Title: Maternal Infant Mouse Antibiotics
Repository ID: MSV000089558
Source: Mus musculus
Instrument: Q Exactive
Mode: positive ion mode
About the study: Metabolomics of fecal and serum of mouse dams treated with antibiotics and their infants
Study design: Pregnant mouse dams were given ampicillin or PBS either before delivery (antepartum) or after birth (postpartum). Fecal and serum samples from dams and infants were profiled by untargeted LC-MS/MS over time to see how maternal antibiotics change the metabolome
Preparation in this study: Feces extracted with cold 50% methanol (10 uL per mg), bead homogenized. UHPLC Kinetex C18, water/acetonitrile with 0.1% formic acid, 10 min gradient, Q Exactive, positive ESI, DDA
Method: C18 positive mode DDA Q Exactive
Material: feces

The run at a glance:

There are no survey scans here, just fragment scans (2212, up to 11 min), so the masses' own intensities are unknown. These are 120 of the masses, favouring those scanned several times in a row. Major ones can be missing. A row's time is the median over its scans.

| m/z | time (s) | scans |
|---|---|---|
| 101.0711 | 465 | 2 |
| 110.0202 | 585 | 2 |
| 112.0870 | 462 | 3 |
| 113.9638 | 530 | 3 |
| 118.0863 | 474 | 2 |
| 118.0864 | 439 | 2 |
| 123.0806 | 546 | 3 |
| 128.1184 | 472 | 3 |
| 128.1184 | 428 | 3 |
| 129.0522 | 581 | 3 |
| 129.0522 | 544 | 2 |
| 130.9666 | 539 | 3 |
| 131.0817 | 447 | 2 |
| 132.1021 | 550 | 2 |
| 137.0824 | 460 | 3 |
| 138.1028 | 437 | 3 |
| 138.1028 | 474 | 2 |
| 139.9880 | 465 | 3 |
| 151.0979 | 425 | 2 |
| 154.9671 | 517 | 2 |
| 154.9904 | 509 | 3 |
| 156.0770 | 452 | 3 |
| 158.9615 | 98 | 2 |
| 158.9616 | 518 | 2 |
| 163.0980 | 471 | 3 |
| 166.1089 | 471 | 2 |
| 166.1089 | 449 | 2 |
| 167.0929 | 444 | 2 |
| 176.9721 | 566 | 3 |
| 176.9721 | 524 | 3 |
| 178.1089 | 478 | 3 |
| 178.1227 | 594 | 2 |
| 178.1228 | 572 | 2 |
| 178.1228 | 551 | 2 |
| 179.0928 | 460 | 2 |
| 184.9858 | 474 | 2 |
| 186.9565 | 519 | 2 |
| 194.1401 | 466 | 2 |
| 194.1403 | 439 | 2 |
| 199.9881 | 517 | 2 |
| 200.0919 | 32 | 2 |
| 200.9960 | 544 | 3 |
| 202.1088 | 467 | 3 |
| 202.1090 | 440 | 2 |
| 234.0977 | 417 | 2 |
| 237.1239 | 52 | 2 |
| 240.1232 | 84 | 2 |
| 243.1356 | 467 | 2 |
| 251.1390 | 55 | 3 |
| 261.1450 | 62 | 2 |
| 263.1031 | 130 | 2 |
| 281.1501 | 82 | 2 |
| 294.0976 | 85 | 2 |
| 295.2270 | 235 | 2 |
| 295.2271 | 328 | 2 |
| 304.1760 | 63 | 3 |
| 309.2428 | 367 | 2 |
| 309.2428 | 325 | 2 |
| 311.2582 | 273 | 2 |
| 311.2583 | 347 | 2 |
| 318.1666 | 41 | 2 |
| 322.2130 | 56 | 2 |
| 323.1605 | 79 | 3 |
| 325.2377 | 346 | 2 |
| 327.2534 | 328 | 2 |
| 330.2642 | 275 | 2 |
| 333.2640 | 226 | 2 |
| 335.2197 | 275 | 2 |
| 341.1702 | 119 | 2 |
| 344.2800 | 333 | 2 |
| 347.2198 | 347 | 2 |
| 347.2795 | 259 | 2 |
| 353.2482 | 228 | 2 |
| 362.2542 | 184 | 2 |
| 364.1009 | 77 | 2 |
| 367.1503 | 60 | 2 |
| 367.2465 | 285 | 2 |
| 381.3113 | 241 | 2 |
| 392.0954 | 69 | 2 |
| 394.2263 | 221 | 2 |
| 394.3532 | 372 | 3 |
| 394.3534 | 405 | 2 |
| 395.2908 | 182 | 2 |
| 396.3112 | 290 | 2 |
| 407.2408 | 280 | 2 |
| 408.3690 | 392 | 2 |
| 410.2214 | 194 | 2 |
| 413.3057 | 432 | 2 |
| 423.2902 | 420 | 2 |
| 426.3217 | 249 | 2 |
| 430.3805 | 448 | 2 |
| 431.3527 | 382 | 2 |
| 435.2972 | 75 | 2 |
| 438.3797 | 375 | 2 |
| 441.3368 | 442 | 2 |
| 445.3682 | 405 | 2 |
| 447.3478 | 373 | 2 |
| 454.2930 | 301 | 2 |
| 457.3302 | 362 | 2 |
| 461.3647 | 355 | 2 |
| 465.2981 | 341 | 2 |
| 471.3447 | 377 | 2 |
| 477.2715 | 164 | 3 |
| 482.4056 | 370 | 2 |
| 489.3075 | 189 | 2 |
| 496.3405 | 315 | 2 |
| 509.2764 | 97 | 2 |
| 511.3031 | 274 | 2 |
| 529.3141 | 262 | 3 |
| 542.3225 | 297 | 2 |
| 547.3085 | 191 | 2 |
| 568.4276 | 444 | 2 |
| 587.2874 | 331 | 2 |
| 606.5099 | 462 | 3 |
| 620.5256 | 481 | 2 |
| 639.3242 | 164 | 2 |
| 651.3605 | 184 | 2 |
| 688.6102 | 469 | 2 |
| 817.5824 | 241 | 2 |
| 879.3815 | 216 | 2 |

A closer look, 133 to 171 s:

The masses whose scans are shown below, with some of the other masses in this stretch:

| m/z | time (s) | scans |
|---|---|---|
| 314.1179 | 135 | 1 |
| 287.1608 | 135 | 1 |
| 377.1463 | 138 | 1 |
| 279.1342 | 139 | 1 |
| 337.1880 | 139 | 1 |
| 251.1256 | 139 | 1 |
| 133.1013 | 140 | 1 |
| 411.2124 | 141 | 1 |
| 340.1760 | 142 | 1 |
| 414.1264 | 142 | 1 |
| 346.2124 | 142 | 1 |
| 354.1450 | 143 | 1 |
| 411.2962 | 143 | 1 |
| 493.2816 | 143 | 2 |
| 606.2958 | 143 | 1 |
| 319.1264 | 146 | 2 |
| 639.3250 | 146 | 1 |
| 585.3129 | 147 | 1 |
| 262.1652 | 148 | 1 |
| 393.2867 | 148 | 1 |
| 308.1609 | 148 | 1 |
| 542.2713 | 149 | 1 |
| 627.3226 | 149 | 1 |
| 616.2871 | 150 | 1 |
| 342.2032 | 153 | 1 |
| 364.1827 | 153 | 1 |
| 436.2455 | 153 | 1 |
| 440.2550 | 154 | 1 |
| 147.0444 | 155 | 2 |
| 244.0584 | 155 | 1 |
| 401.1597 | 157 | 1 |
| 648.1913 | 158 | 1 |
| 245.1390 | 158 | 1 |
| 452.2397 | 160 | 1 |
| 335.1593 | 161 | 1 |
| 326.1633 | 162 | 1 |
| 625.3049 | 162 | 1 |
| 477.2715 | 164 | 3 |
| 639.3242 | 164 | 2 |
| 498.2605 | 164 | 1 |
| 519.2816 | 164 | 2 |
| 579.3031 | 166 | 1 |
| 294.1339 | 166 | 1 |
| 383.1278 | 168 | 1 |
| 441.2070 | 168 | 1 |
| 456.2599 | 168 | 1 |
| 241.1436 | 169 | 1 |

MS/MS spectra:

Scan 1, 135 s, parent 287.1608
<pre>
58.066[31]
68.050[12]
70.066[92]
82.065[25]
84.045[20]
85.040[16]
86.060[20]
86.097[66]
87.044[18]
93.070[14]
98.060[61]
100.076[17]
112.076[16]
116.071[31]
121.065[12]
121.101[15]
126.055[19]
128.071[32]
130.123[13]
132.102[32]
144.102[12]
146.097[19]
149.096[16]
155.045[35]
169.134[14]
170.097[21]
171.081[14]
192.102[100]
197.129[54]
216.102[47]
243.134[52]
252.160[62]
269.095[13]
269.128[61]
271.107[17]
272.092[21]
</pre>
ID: Best ion formula, uncertain: C13H23N2O5+.
Assigned peaks: 58.066: C3H8N+; 68.050: C4H6N+; 70.066: C4H8N+; 82.065: C5H8N+; 84.045: C4H6NO+; 85.040: C3H5N2O+; 86.060: C4H8NO+; 86.097: C5H12N+; 87.044: C4H7O2+; 93.070: C7H9+ loss of C6H14N2O5; 98.060: C5H8NO+ loss of C8H15NO4; 100.076: C5H10NO+ loss of C8H13NO4; 112.076: C6H10NO+ loss of C7H13NO4; 116.071: C5H10NO2+ loss of C8H13NO3; 121.065: C8H9O+ loss of C5H14N2O4; 126.055: C6H8NO2+ loss of C7H15NO3; 128.071: C6H10NO2+ loss of C7H13NO3; 130.123: C7H16NO+ loss of C6H7NO4; 132.102: C6H14NO2+ loss of C7H9NO3; 144.102: C7H14NO2+ loss of C6H9NO3; 146.097: C10H12N+; 149.096: C10H13O+ loss of C3H10N2O4; 155.045: C6H7N2O3+ loss of C7H16O2; 169.134: C9H17N2O+ loss of C4H6O4; 170.097: C12H12N+; 171.081: C12H11O+; 192.102: C11H14NO2+; 197.129: C10H17N2O2+ loss of C3H6O3; 216.102: C13H14NO2+; 243.134: C11H19N2O4+ loss of C2H4O

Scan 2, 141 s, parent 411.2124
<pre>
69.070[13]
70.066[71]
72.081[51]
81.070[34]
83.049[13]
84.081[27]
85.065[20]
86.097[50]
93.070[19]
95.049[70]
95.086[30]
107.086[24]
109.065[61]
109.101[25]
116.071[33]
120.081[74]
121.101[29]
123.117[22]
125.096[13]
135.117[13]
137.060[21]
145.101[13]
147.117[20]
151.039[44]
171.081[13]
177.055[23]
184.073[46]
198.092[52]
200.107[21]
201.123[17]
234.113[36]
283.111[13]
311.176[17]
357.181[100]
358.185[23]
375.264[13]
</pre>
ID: Losses from the precursor: 3 H2O to 357.181. Low-mass fragments fit 147.117 C11H15+, 145.101 C11H13+, 137.060 C8H9O2+, 135.117 C10H15+, 125.096 C8H13O+, 123.117 C9H15+, 120.081 C8H10N+, 116.071 C5H10NO2+, 109.101 C8H13+, 109.065 C7H9O+, 107.086 C8H11+, 95.086 C7H11+, 95.049 C6H7O+, 93.070 C7H9+, 86.097 C5H12N+, 85.065 C5H9O+, 84.081 C5H10N+, 83.049 C5H7O+, 81.070 C6H9+, 72.081 C4H10N+, 70.066 C4H8N+, 69.070 C5H9+. Tentative formulas, best first: C20H31N2O7+, score 0.26.

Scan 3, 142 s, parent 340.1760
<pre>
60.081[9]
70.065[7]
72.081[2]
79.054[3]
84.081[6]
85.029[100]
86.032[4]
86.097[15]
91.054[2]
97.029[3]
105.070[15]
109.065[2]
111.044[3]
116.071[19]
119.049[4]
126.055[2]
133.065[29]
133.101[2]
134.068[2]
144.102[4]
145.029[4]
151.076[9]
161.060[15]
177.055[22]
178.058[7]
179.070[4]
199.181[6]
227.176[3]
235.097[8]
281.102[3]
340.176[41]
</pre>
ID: Tentatively the lipid CAR 10:4;O2 (C17H25NO6, [M+H]+).
Assigned peaks: 60.081: C3H10N+; 70.065: C4H8N+; 84.081: C5H10N+; 85.029: C4H5O2+; 86.097: C5H12N+; 105.070: C8H9+; 116.071: C5H10NO2+; 119.049: C8H7O+; 133.065: C9H9O+; 144.102: C7H14NO2+ loss of C10H12O4; 145.029: C9H5O2+; 151.076: C9H11O2+ loss of C8H15NO4; 161.060: C10H9O2+ loss of C7H17NO4; 177.055: C10H9O3+ loss of C7H17NO3; 235.097: C13H15O4+ loss of C4H11NO2; 340.176: precursor

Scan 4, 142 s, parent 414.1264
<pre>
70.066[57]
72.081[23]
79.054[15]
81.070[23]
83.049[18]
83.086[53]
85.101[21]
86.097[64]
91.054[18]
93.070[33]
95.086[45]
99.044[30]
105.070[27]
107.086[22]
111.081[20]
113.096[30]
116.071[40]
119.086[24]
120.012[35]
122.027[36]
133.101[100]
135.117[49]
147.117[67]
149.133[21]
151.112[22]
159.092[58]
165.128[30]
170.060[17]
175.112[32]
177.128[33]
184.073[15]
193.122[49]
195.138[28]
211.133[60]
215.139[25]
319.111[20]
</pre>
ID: Low-mass fragments fit 165.128 C11H17O+, 159.092 C10H11N2+, 151.112 C10H15O+, 149.133 C11H17+, 147.117 C11H15+, 135.117 C10H15+, 133.101 C10H13+, 119.086 C9H11+, 116.071 C5H10NO2+, 113.096 C7H13O+, 111.081 C7H11O+, 107.086 C8H11+, 105.070 C8H9+, 99.044 C5H7O2+, 95.086 C7H11+, 93.070 C7H9+, 91.054 C7H7+, 86.097 C5H12N+, 85.101 C6H13+, 83.086 C6H11+, 83.049 C5H7O+, 81.070 C6H9+, 79.054 C6H7+, 72.081 C4H10N+, 70.066 C4H8N+. Tentative formulas, best first: C15H20N5O9+, score 0.42; C21H18F2N3O4+, score 0.41.

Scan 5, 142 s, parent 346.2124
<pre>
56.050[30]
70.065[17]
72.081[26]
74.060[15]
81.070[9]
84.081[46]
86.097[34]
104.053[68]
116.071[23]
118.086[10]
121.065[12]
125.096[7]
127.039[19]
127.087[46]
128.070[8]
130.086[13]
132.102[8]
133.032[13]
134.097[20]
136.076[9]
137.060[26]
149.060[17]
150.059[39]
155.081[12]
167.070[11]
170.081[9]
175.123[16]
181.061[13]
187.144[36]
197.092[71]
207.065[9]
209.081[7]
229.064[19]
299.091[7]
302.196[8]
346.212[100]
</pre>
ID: Low-mass fragments fit 170.081 C8H12NO3+, 155.081 C7H11N2O2+, 137.060 C8H9O2+, 136.076 C8H10NO+, 134.097 C9H12N+, 132.102 C6H14NO2+, 130.086 C6H12NO2+, 128.070 C6H10NO2+, 127.087 C6H11N2O+, 127.039 C6H7O3+, 125.096 C8H13O+, 121.065 C8H9O+, 118.086 C5H12NO2+, 116.071 C5H10NO2+, 86.097 C5H12N+, 84.081 C5H10N+, 81.070 C6H9+, 74.060 C3H8NO+, 72.081 C4H10N+, 70.065 C4H8N+, 56.050 C3H6N+.

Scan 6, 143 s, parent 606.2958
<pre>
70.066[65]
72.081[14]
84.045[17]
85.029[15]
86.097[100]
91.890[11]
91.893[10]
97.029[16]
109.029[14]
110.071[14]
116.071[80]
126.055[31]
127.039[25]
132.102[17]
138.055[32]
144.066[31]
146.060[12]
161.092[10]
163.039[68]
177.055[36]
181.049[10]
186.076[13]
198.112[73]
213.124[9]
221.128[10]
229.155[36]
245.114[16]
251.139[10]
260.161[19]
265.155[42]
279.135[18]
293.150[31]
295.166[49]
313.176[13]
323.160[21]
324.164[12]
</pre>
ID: Low-mass fragments fit 161.092 C6H13N2O3+, 144.066 C6H10NO3+, 138.055 C7H8NO2+, 132.102 C6H14NO2+, 127.039 C6H7O3+, 126.055 C6H8NO2+, 116.071 C5H10NO2+, 110.071 C5H8N3+, 109.029 C6H5O2+, 97.029 C5H5O2+, 86.097 C5H12N+, 85.029 C4H5O2+, 84.045 C4H6NO+, 72.081 C4H10N+, 70.066 C4H8N+.

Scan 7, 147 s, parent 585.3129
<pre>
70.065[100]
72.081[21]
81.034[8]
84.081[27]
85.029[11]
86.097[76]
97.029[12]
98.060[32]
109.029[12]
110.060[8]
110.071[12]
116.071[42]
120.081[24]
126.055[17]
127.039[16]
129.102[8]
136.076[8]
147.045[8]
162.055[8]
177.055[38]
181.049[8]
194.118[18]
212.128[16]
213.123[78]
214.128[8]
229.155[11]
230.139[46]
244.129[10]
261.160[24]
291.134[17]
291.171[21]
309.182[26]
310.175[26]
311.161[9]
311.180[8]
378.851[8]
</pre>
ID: Low-mass fragments fit 136.076 C8H10NO+, 129.102 C6H13N2O+, 127.039 C6H7O3+, 126.055 C6H8NO2+, 120.081 C8H10N+, 116.071 C5H10NO2+, 110.071 C5H8N3+, 110.060 C6H8NO+, 109.029 C6H5O2+, 98.060 C5H8NO+, 97.029 C5H5O2+, 86.097 C5H12N+, 85.029 C4H5O2+, 84.081 C5H10N+, 81.034 C5H5O+, 72.081 C4H10N+, 70.065 C4H8N+.

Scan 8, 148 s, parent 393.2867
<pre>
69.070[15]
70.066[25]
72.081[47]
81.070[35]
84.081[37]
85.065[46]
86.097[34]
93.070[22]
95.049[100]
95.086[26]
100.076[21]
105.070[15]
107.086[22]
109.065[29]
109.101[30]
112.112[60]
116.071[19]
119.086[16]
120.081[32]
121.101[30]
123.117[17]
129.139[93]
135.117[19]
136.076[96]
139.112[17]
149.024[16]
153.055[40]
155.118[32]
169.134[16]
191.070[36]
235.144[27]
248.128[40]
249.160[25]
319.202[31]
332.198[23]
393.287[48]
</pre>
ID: Best ion formula, uncertain: C21H37N4O3+. The call may need more than this one scan.
Assigned peaks: 69.070: C5H9+; 70.066: C4H8N+; 72.081: C4H10N+; 81.070: C6H9+; 84.081: C5H10N+; 85.065: C5H9O+; 86.097: C5H12N+; 93.070: C7H9+; 95.049: C6H7O+; 95.086: C7H11+; 100.076: C5H10NO+; 105.070: C8H9+; 107.086: C8H11+; 109.065: C7H9O+; 109.101: C8H13+; 112.112: C7H14N+; 116.071: C5H10NO2+; 119.086: C9H11+; 120.081: C8H10N+; 123.117: C9H15+; 129.139: C7H17N2+; 135.117: C10H15+; 136.076: C8H10NO+; 139.112: C9H15O+; 149.024: C8H5O3+; 153.055: C8H9O3+; 155.118: C8H15N2O+; 169.134: C9H17N2O+; 191.070: C11H11O3+; 235.144: C13H19N2O2+ loss of C8H18N2O; 248.128: C14H18NO3+ loss of C7H19N3; 249.160: C14H21N2O2+ loss of C7H16N2O; 319.202: C18H27N2O3+ loss of C3H10N2; 393.287: precursor
Structure candidates for C21H33N3O3 [M+NH4]+, most likely first: CC(C)(C)C(=O)Nc1cc(NC(=O)C(C)(C)C)cc(NC(=O)C(C)(C)C)c1: 0.46; not listed: 0.54

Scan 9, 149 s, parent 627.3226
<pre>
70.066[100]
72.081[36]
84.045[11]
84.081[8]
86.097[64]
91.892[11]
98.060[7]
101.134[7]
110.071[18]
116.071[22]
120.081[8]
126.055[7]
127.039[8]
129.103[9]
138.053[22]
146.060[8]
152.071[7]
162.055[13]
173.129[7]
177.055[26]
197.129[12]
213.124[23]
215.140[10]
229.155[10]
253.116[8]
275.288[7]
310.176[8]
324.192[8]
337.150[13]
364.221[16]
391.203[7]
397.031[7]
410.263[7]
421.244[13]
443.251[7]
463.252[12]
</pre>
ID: Ion C27H48N4NaO11+, likely [M+Na]+ of C27H48N4O11; structure open. Another ion of the same compound would help confirm this.
Assigned peaks: 70.066: C4H8N+; 72.081: C4H10N+; 84.045: C4H6NO+; 84.081: C5H10N+; 86.097: C5H12N+; 98.060: C5H8NO+; 110.071: C5H8N3+; 116.071: C5H10NO2+; 120.081: C8H10N+; 126.055: C6H8NO2+; 127.039: C6H7O3+; 129.103: C6H13N2O+; 138.053: C5H9NNaO2+; 146.060: C9H8NO+; 152.071: C8H10NO2+; 162.055: C9H8NO2+; 173.129: C8H17N2O2+; 177.055: C10H9O3+; 197.129: C10H17N2O2+; 213.124: C10H17N2O3+; 215.140: C10H19N2O3+; 229.155: C11H21N2O3+; 253.116: C10H18N2NaO4+; 310.176: C15H24N3O4+; 324.192: C16H26N3O4+; 364.221: C17H31N3NaO4+; 391.203: C12H31N4O10+; 410.263: C19H37N3NaO5+; 463.252: C20H40NaO10+ loss of C7H8N4O

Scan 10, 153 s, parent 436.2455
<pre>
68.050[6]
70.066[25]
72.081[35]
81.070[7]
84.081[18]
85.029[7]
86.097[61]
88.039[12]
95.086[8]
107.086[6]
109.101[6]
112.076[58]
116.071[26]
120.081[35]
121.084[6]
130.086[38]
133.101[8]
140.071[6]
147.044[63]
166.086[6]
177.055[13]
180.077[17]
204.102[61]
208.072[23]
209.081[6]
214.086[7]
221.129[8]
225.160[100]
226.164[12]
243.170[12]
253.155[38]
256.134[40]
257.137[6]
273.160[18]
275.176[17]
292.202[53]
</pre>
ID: Low-mass fragments fit 166.086 C9H12NO2+, 140.071 C7H10NO2+, 133.101 C10H13+, 130.086 C6H12NO2+, 120.081 C8H10N+, 116.071 C5H10NO2+, 112.076 C6H10NO+, 109.101 C8H13+, 107.086 C8H11+, 95.086 C7H11+, 88.039 C3H6NO2+, 86.097 C5H12N+, 85.029 C4H5O2+, 84.081 C5H10N+, 81.070 C6H9+, 72.081 C4H10N+, 70.066 C4H8N+, 68.050 C4H6N+.

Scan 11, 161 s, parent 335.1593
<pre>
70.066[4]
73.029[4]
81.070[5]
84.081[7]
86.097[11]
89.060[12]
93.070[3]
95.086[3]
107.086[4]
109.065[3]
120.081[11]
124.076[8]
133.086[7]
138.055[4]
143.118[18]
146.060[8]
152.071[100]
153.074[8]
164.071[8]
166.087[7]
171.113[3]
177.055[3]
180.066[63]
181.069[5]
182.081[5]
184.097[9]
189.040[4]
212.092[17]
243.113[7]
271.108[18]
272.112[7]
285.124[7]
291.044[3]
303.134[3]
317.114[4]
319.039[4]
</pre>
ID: Low-mass fragments fit 166.087 C9H12NO2+, 152.071 C8H10NO2+, 143.118 C7H15N2O+, 133.086 C6H13O3+, 124.076 C7H10NO+, 120.081 C8H10N+, 89.060 C4H9O2+, 86.097 C5H12N+, 84.081 C5H10N+.

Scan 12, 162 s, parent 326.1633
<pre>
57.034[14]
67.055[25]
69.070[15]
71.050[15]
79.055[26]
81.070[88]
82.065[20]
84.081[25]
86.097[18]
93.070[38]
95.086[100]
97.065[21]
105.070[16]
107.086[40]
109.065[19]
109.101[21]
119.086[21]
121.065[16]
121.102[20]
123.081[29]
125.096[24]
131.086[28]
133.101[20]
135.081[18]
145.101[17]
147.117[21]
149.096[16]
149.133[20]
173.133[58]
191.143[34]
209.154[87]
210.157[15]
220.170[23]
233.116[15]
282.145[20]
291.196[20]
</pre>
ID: Low-mass fragments fit 173.133 C13H17+, 149.133 C11H17+, 149.096 C10H13O+, 147.117 C11H15+, 145.101 C11H13+, 135.081 C9H11O+, 133.101 C10H13+, 131.086 C10H11+, 125.096 C8H13O+, 123.081 C8H11O+, 121.065 C8H9O+, 119.086 C9H11+, 109.101 C8H13+, 109.065 C7H9O+, 107.086 C8H11+, 105.070 C8H9+, 97.065 C6H9O+, 95.086 C7H11+, 93.070 C7H9+, 86.097 C5H12N+, 84.081 C5H10N+, 82.065 C5H8N+, 81.070 C6H9+, 79.055 C6H7+, 71.050 C4H7O+, 69.070 C5H9+, 67.055 C5H7+, 57.034 C3H5O+. Tentative formulas, best first: C16H25ClN3O2+, score 0.46.

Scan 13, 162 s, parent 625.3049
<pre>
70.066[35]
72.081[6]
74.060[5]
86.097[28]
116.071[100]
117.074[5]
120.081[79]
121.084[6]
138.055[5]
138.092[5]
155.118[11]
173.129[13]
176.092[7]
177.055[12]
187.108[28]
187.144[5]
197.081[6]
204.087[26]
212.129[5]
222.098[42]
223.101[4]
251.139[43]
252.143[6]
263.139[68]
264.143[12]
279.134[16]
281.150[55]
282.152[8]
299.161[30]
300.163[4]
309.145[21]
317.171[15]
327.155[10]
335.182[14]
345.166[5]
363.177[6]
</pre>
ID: Low-mass fragments fit 173.129 C8H17N2O2+, 155.118 C8H15N2O+, 138.092 C8H12NO+, 138.055 C7H8NO2+, 120.081 C8H10N+, 116.071 C5H10NO2+, 86.097 C5H12N+, 72.081 C4H10N+, 70.066 C4H8N+. Tentative formulas, best first: C24H45N6O13+, score 0.15.

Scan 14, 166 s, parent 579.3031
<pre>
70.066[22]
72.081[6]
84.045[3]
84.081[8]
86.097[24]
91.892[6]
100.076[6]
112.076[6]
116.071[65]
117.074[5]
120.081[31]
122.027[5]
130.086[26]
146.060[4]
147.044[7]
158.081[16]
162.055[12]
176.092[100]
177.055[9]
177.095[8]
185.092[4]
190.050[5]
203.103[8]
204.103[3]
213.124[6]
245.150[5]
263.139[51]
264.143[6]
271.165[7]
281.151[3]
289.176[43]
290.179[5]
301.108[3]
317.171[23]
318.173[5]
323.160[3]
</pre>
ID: Low-mass fragments fit 158.081 C7H12NO3+, 130.086 C6H12NO2+, 120.081 C8H10N+, 116.071 C5H10NO2+, 112.076 C6H10NO+, 100.076 C5H10NO+, 86.097 C5H12N+, 84.081 C5H10N+, 72.081 C4H10N+, 70.066 C4H8N+. Tentative formulas, best first: C28H43N4O9+, score 0.44.

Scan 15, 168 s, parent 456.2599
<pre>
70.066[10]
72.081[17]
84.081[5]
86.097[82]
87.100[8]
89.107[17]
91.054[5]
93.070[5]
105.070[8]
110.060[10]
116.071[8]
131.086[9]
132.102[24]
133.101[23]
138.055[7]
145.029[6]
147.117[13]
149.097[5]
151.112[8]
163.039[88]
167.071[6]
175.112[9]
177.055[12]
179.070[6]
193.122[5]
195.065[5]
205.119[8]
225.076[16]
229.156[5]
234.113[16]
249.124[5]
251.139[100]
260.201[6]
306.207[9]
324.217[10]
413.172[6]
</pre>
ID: Ion C23H38NO8+, likely [M+H]+ of C23H37NO8; structure open. Class: Carboxylic acids and derivatives. A better scan would help confirm this.
Assigned peaks: 70.066: C4H8N+; 72.081: C4H10N+; 84.081: C5H10N+; 86.097: C5H12N+; 91.054: C7H7+; 93.070: C7H9+; 105.070: C8H9+; 110.060: C6H8NO+; 116.071: C5H10NO2+; 131.086: C10H11+; 132.102: C6H14NO2+; 133.101: C10H13+; 138.055: C7H8NO2+; 145.029: C9H5O2+; 147.117: C11H15+; 149.097: C10H13O+; 151.112: C10H15O+; 163.039: C9H7O3+; 167.071: C9H11O3+; 175.112: C12H15O+; 177.055: C10H9O3+; 179.070: C10H11O3+; 193.122: C12H17O2+; 195.065: C10H11O4+; 225.076: C11H13O5+; 234.113: C13H16NO3+; 260.201: C17H26NO+ loss of C6H12O7; 306.207: C18H28NO3+ loss of C5H10O5; 324.217: C18H30NO4+ loss of C5H8O4
Structure candidates for C23H37NO8 [M+H]+, most likely first: CCC=CCC1C(=O)CCC1CC(=O)NC(C(=O)OC1OCC(O)C(O)C1O)C(C)CC (in silico): 0.13; not listed: 0.87

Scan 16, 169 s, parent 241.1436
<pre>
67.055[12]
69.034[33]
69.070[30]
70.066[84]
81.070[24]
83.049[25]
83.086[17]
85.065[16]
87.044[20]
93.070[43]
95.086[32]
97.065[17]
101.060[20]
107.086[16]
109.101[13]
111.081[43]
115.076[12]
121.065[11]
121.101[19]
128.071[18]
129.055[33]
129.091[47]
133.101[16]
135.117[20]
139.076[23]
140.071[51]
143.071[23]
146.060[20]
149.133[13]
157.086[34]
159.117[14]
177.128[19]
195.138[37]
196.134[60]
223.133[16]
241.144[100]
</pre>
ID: Losses from the precursor: H2O to 223.133, CH2O2 to 195.138, CH2O2 + H2O to 177.128, C6H10O4 to 95.086. Low-mass fragments fit 157.086 C8H13O3+, 149.133 C11H17+, 143.071 C7H11O3+, 139.076 C8H11O2+, 135.117 C10H15+, 133.101 C10H13+, 129.091 C7H13O2+, 129.055 C6H9O3+, 121.065 C8H9O+, 115.076 C6H11O2+, 111.081 C7H11O+, 109.101 C8H13+, 107.086 C8H11+, 101.060 C5H9O2+, 97.065 C6H9O+, 95.086 C7H11+, 93.070 C7H9+, 87.044 C4H7O2+, 85.065 C5H9O+, 83.086 C6H11+, 83.049 C5H7O+, 81.070 C6H9+, 70.066 C4H8N+, 69.070 C5H9+, 69.034 C4H5O+, 67.055 C5H7+.

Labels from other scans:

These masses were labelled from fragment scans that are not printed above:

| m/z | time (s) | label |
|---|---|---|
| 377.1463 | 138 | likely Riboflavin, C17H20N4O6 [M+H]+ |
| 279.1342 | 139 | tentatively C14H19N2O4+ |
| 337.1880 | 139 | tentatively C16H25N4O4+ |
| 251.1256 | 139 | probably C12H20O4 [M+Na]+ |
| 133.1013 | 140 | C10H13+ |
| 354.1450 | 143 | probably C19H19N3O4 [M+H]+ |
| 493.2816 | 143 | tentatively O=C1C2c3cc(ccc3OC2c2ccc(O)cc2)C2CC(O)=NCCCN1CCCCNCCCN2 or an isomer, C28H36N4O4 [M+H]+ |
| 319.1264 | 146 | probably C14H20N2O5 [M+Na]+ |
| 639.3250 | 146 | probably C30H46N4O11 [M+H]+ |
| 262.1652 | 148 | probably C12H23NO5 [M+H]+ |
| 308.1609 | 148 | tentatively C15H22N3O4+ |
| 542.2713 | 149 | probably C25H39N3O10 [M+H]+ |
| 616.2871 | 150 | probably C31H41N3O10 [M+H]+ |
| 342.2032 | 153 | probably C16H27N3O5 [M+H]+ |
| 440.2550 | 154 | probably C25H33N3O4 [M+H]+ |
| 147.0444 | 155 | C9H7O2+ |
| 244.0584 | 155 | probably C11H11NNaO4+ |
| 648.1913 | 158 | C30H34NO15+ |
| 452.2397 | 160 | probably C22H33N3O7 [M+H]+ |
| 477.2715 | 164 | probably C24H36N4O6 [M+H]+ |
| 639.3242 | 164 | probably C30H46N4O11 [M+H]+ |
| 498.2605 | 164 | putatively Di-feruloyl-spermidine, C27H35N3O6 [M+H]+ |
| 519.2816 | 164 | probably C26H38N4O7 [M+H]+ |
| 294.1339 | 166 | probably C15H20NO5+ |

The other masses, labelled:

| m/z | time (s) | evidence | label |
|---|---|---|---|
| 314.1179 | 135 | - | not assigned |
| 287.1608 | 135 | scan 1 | tentatively C13H23N2O5+ |
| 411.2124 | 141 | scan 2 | not assigned |
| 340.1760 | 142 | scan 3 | tentatively CAR 10:4;O2, C17H25NO6 [M+H]+ |
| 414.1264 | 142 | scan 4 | not assigned |
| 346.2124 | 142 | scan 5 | not assigned |
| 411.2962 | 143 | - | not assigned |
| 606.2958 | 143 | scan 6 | not assigned |
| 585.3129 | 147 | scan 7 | not assigned |
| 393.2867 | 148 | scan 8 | tentatively C21H37N4O3+ |
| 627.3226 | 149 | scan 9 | probably C27H48N4O11 [M+Na]+ |
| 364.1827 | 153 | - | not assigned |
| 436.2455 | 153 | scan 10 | not assigned |
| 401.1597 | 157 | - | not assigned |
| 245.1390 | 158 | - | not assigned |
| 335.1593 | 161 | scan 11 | not assigned |
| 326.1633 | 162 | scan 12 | not assigned |
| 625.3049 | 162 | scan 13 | not assigned |
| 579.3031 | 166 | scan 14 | not assigned |
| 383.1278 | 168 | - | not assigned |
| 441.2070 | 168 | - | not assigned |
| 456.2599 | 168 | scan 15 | probably C23H37NO8 [M+H]+ |
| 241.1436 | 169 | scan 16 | not assigned |